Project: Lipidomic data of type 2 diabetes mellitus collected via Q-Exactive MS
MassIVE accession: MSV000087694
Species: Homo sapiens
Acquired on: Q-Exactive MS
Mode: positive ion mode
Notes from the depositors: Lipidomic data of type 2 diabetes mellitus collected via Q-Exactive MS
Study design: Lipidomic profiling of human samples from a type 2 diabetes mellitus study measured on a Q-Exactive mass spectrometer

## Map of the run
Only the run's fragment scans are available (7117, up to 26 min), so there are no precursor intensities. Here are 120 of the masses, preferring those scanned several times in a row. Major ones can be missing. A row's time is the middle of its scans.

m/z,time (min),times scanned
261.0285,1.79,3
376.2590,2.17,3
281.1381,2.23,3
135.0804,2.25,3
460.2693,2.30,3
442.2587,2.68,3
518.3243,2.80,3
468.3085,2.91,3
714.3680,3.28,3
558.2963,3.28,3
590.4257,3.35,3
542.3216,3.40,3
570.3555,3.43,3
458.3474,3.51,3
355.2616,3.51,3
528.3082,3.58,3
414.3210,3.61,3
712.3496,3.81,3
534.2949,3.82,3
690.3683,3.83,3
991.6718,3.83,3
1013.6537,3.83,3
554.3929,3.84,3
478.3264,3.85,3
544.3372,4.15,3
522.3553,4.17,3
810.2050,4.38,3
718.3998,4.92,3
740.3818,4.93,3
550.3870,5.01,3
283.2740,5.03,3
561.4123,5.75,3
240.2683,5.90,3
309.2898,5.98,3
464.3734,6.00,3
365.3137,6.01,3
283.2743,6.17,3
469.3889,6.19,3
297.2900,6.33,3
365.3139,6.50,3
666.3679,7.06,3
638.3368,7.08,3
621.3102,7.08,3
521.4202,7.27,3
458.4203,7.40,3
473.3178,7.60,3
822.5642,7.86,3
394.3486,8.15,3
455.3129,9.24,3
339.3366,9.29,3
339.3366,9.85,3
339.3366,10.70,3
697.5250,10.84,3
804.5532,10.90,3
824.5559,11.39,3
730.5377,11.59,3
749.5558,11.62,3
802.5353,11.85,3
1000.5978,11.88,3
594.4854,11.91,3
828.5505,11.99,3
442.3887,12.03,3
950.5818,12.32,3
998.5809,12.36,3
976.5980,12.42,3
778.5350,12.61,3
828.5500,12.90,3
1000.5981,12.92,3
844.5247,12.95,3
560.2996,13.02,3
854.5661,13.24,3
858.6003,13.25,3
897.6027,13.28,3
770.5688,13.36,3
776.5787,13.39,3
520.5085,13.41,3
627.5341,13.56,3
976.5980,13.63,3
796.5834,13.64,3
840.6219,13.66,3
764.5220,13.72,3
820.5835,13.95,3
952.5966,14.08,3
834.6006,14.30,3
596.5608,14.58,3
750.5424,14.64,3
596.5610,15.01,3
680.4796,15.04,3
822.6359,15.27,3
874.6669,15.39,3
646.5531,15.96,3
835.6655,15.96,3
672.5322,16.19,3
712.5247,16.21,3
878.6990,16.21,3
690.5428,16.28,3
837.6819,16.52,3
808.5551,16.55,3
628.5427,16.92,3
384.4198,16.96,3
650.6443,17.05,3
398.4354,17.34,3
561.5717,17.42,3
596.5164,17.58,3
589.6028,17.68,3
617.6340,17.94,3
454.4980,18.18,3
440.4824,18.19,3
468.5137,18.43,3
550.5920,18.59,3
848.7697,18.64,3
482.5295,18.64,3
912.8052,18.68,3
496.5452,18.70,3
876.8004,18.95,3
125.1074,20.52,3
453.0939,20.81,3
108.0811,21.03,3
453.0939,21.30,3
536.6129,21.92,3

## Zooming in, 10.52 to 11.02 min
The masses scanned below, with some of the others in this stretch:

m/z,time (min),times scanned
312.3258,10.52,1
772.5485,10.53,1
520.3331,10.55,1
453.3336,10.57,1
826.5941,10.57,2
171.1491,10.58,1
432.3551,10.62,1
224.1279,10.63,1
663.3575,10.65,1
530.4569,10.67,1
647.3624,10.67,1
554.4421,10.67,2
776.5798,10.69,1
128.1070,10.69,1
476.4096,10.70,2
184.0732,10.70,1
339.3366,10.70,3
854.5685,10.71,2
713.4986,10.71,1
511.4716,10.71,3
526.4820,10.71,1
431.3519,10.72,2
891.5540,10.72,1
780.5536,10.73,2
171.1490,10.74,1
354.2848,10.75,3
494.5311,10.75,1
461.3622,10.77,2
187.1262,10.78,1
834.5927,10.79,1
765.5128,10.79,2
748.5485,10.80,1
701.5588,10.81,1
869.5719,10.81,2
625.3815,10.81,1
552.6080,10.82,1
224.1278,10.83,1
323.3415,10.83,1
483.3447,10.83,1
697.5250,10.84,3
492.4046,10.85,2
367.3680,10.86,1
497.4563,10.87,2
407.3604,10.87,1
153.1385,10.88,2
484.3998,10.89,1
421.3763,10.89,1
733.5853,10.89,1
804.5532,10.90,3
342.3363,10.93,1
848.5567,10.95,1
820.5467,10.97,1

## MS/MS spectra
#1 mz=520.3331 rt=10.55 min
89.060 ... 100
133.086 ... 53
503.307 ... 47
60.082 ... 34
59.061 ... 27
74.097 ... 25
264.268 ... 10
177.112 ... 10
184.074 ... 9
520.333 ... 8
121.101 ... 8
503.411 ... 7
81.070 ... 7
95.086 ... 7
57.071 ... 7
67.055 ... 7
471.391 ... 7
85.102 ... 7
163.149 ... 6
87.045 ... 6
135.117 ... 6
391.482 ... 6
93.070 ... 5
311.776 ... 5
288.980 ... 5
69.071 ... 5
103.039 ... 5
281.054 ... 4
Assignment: The ion is C22H50NO12+.
Peak assignments:
520.333: C22H50NO12+ precursor
503.307: C22H47O12+ (NH3 lost)
177.112: C8H17O4+
163.149: C12H19+
135.117: C10H15+
133.086: C6H13O3+
121.101: C9H13+
103.039: C4H7O3+
95.086: C7H11+
93.070: C7H9+
89.060: C4H9O2+
87.045: C4H7O2+
85.102: C6H13+
81.070: C6H9+
69.071: C5H9+
67.055: C5H7+
57.071: C4H9+

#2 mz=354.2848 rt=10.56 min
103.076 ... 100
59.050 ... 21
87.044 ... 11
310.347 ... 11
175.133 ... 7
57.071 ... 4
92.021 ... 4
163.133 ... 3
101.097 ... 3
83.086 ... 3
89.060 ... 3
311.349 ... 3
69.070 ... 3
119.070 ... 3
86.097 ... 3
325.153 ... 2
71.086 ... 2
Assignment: C17H40NO6+; most likely C17H36O6 as [M+NH4]+. No structure assigned. Class: Organooxygen compounds.
Possible structures for C17H36O6 [M+NH4]+ (probability):
0.42 CCCCOCCOCCOCOCCOCCOCCCC
0.58 something else
Peak assignments:
175.133: C9H19O3+
103.076: C5H11O2+
87.044: C4H7O2+
59.050: C3H7O+
57.071: C4H9+

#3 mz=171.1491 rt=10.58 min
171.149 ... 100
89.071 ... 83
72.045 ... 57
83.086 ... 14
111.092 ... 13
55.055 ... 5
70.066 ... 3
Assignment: C9H19N2O+; most likely C9H18N2O as [M+H]+. No structure assigned.
Possible structures for C9H18N2O [M+H]+ (probability):
0.28 3-Cyclohexyl-1,1-dimethylurea, CN(C)C(=O)NC1CCCCC1
0.72 something else
Peak assignments:
171.149: C9H19N2O+ precursor
111.092: C6H11N2+ (C3H8O lost)
89.071: C3H9N2O+ (C6H10 lost)
83.086: C6H11+ (C3H8N2O lost)
72.045: C3H6NO+ (C6H13N lost)
70.066: C4H8N+ (C5H11NO lost)
55.055: C4H7+ (C5H12N2O lost)

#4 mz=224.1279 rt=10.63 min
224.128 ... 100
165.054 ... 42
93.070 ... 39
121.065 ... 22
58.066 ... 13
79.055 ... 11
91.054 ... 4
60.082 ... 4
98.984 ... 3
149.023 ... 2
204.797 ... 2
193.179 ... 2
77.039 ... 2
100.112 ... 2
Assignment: The ion is C12H18NO3+.
Possible structures for C12H18NO3 [M]+ (probability):
0.10 tyrosine betaine, C[N+](C)(C)C(Cc1ccc(O)cc1)C(=O)O
0.05 C[N+](C)(C)CC(OC(=O)O)c1ccccc1 (in silico)
0.85 something else
Peak assignments:
224.128: C12H18NO3+ precursor
165.054: C9H9O3+ (C3H9N lost)
121.065: C8H9O+ (C4H9NO2 lost)
100.112: C6H14N+ (C6H4O3 lost)
93.070: C7H9+ (C5H9NO3 lost)
91.054: C7H7+ (C5H11NO3 lost)
79.055: C6H7+ (C6H11NO3 lost)
77.039: C6H5+ (C6H13NO3 lost)
60.082: C3H10N+ (C9H8O3 lost)
58.066: C3H8N+ (C9H10O3 lost)

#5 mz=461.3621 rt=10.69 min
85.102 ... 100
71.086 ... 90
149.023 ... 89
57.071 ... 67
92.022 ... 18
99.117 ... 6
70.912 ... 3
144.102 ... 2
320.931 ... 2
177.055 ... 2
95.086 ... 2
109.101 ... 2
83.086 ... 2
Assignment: The ion is C29H49O4+. Class: Benzene and substituted derivatives.
Peak assignments:
149.023: C8H5O3+
99.117: C7H15+
85.102: C6H13+
71.086: C5H11+
57.071: C4H9+

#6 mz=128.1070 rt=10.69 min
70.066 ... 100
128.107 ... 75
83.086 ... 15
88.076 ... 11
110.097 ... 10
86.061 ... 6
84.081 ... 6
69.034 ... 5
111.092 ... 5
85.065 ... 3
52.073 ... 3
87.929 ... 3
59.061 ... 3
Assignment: The ion is C7H14NO+.
Peak assignments:
128.107: C7H14NO+ precursor
110.097: C7H12N+ (H2O lost)
88.076: C4H10NO+ (C3H4 lost)
86.061: C4H8NO+ (C3H6 lost)
84.081: C5H10N+ (C2H4O lost)
83.086: C6H11+ (CH3NO lost)
70.066: C4H8N+ (C3H6O lost)
69.034: C4H5O+ (C3H9N lost)

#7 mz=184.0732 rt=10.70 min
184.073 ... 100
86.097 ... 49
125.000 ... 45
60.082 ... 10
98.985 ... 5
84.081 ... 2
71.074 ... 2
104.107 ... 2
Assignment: The ion is C5H15NO4P+.
Peak assignments:
184.073: C5H15NO4P+ precursor
125.000: C2H6O4P+ (C3H9N lost)
98.985: H4O4P+ (C5H11N lost)
86.097: C5H12N+ (H3PO4 lost)
84.081: C5H10N+
60.082: C3H10N+ (C2H5O4P lost)

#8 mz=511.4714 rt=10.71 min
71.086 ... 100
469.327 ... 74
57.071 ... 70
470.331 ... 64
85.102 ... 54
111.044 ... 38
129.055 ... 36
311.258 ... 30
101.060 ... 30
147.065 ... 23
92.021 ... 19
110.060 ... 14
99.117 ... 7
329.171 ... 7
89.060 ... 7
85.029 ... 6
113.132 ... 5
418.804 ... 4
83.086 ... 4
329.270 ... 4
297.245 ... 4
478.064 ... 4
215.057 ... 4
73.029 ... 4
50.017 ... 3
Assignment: The ion is C32H63O4+. Class: Fatty Acyls.
Peak assignments:
329.270: C19H37O4+ (C13H26 lost)
147.065: C6H11O4+
129.055: C6H9O3+
113.132: C8H17+
111.044: C6H7O2+
101.060: C5H9O2+
99.117: C7H15+
85.102: C6H13+
85.029: C4H5O2+
83.086: C6H11+
71.086: C5H11+
57.071: C4H9+

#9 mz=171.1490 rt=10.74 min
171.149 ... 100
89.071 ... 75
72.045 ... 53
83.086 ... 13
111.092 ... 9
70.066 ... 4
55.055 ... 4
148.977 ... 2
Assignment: C9H19N2O+; most likely C9H18N2O as [M+H]+. No structure assigned.
Possible structures for C9H18N2O [M+H]+ (probability):
0.28 3-Cyclohexyl-1,1-dimethylurea, CN(C)C(=O)NC1CCCCC1
0.72 something else
Peak assignments:
171.149: C9H19N2O+ precursor
111.092: C6H11N2+ (C3H8O lost)
89.071: C3H9N2O+ (C6H10 lost)
83.086: C6H11+ (C3H8N2O lost)
72.045: C3H6NO+ (C6H13N lost)
70.066: C4H8N+ (C5H11NO lost)
55.055: C4H7+ (C5H12N2O lost)

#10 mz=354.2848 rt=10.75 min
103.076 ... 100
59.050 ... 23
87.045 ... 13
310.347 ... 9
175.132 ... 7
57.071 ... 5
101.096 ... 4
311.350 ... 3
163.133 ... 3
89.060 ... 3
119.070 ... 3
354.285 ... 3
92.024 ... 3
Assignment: C17H40NO6+; most likely C17H36O6 as [M+NH4]+. No structure assigned.
Possible structures for C17H36O6 [M+NH4]+ (probability):
0.42 CCCCOCCOCCOCOCCOCCOCCCC
0.58 something else
Peak assignments:
354.285: C17H40NO6+ precursor
175.132: C9H19O3+
103.076: C5H11O2+
101.096: C6H13O+
87.045: C4H7O2+
59.050: C3H7O+
57.071: C4H9+

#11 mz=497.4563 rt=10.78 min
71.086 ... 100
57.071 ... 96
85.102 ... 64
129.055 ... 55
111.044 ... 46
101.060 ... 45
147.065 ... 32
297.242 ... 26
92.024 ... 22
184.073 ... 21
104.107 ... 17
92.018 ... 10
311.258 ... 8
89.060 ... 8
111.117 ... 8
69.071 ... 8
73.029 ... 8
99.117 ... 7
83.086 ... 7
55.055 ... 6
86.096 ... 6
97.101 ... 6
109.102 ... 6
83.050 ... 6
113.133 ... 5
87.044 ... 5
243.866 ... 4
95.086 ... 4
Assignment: The ion is C31H61O4+.
Peak assignments:
311.258: C19H35O3+ (C12H26O lost)
147.065: C6H11O4+
129.055: C6H9O3+
113.133: C8H17+
111.117: C8H15+
111.044: C6H7O2+
109.102: C8H13+
101.060: C5H9O2+
99.117: C7H15+
97.101: C7H13+
95.086: C7H11+
87.044: C4H7O2+
85.102: C6H13+
83.086: C6H11+
83.050: C5H7O+
73.029: C3H5O2+
71.086: C5H11+
69.071: C5H9+
57.071: C4H9+
55.055: C4H7+

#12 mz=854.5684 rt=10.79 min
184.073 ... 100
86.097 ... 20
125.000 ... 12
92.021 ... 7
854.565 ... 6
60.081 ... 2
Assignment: Fragments are those of a phosphatidylcholine. Mass fits PC 42:10, C50H80NO8P, as [M+H]+. Sum composition; the individual chains are not resolved.
Peak assignments:
854.565: C50H81NO8P+ precursor
184.073: C5H15NO4P+
125.000: C2H6O4P+
86.097: C5H12N+

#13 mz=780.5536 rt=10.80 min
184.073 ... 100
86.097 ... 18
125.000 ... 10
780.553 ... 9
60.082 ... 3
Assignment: PC 36:5, C44H78NO8P, [M+H]+; phosphatidylcholine by its class-specific fragments.
Peak assignments:
780.553: C44H79NO8P+ precursor
184.073: C5H15NO4P+
125.000: C2H6O4P+
86.097: C5H12N+

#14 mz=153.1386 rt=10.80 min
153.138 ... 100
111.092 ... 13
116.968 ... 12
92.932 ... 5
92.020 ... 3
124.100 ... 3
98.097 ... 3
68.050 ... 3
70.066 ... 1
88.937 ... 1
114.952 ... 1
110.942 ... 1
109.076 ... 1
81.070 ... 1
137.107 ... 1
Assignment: The ion is C9H17N2+.
Peak assignments:
153.138: C9H17N2+ precursor
137.107: C8H13N2+ (CH4 lost)
111.092: C6H11N2+ (C3H6 lost)
109.076: C6H9N2+ (C3H8 lost)
98.097: C6H12N+ (C3H5N lost)
81.070: C6H9+ (C3H8N2 lost)
70.066: C4H8N+ (C5H9N lost)
68.050: C4H6N+ (C5H11N lost)

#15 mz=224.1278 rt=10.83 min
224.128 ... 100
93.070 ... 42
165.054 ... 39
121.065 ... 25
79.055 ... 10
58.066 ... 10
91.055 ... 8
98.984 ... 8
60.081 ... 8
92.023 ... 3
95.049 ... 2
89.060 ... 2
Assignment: The ion is C12H18NO3+.
Possible structures for C12H18NO3 [M]+ (probability):
0.10 tyrosine betaine, C[N+](C)(C)C(Cc1ccc(O)cc1)C(=O)O
0.05 C[N+](C)(C)CC(OC(=O)O)c1ccccc1 (in silico)
0.85 something else
Peak assignments:
224.128: C12H18NO3+ precursor
165.054: C9H9O3+ (C3H9N lost)
121.065: C8H9O+ (C4H9NO2 lost)
95.049: C6H7O+ (C6H11NO2 lost)
93.070: C7H9+ (C5H9NO3 lost)
91.055: C7H7+ (C5H11NO3 lost)
79.055: C6H7+ (C6H11NO3 lost)
60.081: C3H10N+ (C9H8O3 lost)
58.066: C3H8N+ (C9H10O3 lost)

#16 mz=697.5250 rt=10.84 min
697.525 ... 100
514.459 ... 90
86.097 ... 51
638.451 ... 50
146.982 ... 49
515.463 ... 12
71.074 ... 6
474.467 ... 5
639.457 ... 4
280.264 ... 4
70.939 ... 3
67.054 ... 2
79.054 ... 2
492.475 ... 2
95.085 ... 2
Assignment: Lipid SM 32:1;O2 (C37H75N2O6P, [M+Na]+); chains and positions are not fixed.
Peak assignments:
697.525: C37H75N2NaO6P+ precursor
514.459: C32H61NNaO2+ (C5H14NO4P lost)
280.264: C18H34NO+
146.982: C2H5NaO4P+
86.097: C5H12N+

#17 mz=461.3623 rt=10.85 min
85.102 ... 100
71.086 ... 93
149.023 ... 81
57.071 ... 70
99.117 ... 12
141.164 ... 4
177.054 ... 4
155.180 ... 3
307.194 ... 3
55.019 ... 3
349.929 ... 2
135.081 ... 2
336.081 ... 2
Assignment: The ion is C29H49O4+.
Peak assignments:
149.023: C8H5O3+
141.164: C10H21+
99.117: C7H15+
85.102: C6H13+
71.086: C5H11+
57.071: C4H9+

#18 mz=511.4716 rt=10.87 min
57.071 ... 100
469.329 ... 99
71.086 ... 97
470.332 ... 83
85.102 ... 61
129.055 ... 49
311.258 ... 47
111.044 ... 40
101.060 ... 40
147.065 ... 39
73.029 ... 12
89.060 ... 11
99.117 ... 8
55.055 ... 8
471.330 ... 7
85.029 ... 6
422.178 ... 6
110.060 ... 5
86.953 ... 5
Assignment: The ion is C32H63O4+.
Peak assignments:
147.065: C6H11O4+
129.055: C6H9O3+
111.044: C6H7O2+
101.060: C5H9O2+
99.117: C7H15+
85.102: C6H13+
85.029: C4H5O2+
73.029: C3H5O2+
71.086: C5H11+
57.071: C4H9+
55.055: C4H7+

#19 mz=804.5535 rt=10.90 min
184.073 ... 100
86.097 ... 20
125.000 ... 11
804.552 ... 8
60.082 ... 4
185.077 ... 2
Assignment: PC 38:7, C46H78NO8P, [M+H]+; phosphatidylcholine by its class-specific fragments.
Peak assignments:
804.552: C46H79NO8P+ precursor
184.073: C5H15NO4P+
125.000: C2H6O4P+
86.097: C5H12N+

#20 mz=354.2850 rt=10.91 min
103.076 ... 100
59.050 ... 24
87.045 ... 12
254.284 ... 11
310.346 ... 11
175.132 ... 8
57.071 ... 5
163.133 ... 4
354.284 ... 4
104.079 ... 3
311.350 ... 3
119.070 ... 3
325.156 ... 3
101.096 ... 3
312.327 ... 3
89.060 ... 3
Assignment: C17H40NO6+; most likely C17H36O6 as [M+NH4]+. No structure assigned.
Possible structures for C17H36O6 [M+NH4]+ (probability):
0.42 CCCCOCCOCCOCOCCOCCOCCCC
0.58 something else
Peak assignments:
354.284: C17H40NO6+ precursor
175.132: C9H19O3+
163.133: C8H19O3+ (C9H21NO3 lost)
103.076: C5H11O2+
87.045: C4H7O2+
59.050: C3H7O+
57.071: C4H9+

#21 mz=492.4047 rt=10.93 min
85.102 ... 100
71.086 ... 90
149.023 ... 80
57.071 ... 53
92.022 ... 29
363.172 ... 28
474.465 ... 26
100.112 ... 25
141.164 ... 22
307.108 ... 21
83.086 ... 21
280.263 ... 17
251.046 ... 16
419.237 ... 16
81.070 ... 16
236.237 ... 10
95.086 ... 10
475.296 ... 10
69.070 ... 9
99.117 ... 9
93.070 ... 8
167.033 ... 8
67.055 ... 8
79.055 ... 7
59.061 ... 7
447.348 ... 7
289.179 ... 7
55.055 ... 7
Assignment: The ion is C30H54NO4+.
Peak assignments:
447.348: C28H47O4+ (C2H7N lost)
149.023: C8H5O3+
141.164: C10H21+
99.117: C7H15+
95.086: C7H11+
93.070: C7H9+
85.102: C6H13+
83.086: C6H11+
81.070: C6H9+
79.055: C6H7+
71.086: C5H11+
69.070: C5H9+
67.055: C5H7+
57.071: C4H9+
55.055: C4H7+

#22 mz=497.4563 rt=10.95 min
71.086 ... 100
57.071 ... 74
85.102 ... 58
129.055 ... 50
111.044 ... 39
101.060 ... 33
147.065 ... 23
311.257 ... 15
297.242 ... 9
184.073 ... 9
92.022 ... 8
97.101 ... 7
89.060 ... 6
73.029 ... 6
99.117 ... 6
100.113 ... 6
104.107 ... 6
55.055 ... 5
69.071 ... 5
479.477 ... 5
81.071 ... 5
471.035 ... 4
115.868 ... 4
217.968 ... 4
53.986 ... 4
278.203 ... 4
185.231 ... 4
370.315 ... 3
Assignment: The ion is C31H61O4+.
Peak assignments:
297.242: C18H33O3+
147.065: C6H11O4+
129.055: C6H9O3+
111.044: C6H7O2+
101.060: C5H9O2+
99.117: C7H15+
97.101: C7H13+
85.102: C6H13+
81.071: C6H9+
73.029: C3H5O2+
71.086: C5H11+
69.071: C5H9+
57.071: C4H9+
55.055: C4H7+

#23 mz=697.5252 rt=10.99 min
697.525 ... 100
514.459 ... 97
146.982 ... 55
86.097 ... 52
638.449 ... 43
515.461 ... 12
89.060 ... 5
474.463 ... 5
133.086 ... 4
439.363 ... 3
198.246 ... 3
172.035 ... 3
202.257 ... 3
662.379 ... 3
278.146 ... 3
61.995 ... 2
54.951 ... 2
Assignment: Lipid SM 32:1;O2 (C37H75N2O6P, [M+Na]+); chains and positions are not fixed.
Peak assignments:
697.525: C37H75N2NaO6P+ precursor
514.459: C32H61NNaO2+ (C5H14NO4P lost)
146.982: C2H5NaO4P+
86.097: C5H12N+

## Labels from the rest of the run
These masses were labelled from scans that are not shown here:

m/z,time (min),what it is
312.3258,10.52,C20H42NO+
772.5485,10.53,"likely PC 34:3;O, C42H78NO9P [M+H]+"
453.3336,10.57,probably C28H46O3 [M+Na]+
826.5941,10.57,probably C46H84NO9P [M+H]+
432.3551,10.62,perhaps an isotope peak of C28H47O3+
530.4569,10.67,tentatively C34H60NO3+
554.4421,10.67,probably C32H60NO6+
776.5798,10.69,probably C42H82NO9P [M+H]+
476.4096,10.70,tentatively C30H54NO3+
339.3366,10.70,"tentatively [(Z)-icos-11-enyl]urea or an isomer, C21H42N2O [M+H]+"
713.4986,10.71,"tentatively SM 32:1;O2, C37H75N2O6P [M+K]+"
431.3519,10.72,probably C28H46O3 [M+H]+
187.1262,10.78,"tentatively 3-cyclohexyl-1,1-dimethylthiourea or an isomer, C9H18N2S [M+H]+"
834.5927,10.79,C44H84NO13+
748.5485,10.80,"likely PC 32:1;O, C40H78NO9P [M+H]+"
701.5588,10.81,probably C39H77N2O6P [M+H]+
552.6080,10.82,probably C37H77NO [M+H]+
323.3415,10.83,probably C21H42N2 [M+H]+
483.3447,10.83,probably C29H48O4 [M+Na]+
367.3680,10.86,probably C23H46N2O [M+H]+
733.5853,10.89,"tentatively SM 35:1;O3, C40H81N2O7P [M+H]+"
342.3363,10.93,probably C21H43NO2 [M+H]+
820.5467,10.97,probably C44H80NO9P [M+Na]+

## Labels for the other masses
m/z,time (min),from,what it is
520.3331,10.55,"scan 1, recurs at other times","C22H50NO12+ (perhaps background, or a peak's tail)"
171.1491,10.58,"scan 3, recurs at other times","probably C9H18N2O [M+H]+ (perhaps background, or a peak's tail)"
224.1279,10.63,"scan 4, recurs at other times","C12H18NO3+ (perhaps background, or a peak's tail)"
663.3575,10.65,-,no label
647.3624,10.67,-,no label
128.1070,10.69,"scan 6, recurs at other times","C7H14NO+ (perhaps background, or a peak's tail)"
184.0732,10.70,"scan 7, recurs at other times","C5H15NO4P+ (perhaps background, or a peak's tail)"
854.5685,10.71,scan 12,"PC 42:10, C50H80NO8P [M+H]+"
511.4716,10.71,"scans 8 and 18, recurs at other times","C32H63O4+ (perhaps background, or a peak's tail)"
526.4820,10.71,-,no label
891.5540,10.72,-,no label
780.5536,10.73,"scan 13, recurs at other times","PC 36:5, C44H78NO8P [M+H]+ (perhaps background, or a peak's tail)"
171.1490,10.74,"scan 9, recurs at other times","probably C9H18N2O [M+H]+ (perhaps background, or a peak's tail)"
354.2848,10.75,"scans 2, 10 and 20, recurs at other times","probably C17H36O6 [M+NH4]+ (perhaps background, or a peak's tail)"
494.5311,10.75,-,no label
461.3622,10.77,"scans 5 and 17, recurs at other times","C29H49O4+ (perhaps background, or a peak's tail)"
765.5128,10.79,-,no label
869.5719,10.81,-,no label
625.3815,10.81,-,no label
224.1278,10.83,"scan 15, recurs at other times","C12H18NO3+ (perhaps background, or a peak's tail)"
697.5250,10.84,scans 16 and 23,"SM 32:1;O2, C37H75N2O6P [M+Na]+"
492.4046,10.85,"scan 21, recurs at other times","C30H54NO4+ (perhaps background, or a peak's tail)"
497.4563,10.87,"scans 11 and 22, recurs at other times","C31H61O4+ (perhaps background, or a peak's tail)"
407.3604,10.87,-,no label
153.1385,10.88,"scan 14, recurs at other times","C9H17N2+ (perhaps background, or a peak's tail)"
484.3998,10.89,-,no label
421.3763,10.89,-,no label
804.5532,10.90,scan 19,"PC 38:7, C46H78NO8P [M+H]+"
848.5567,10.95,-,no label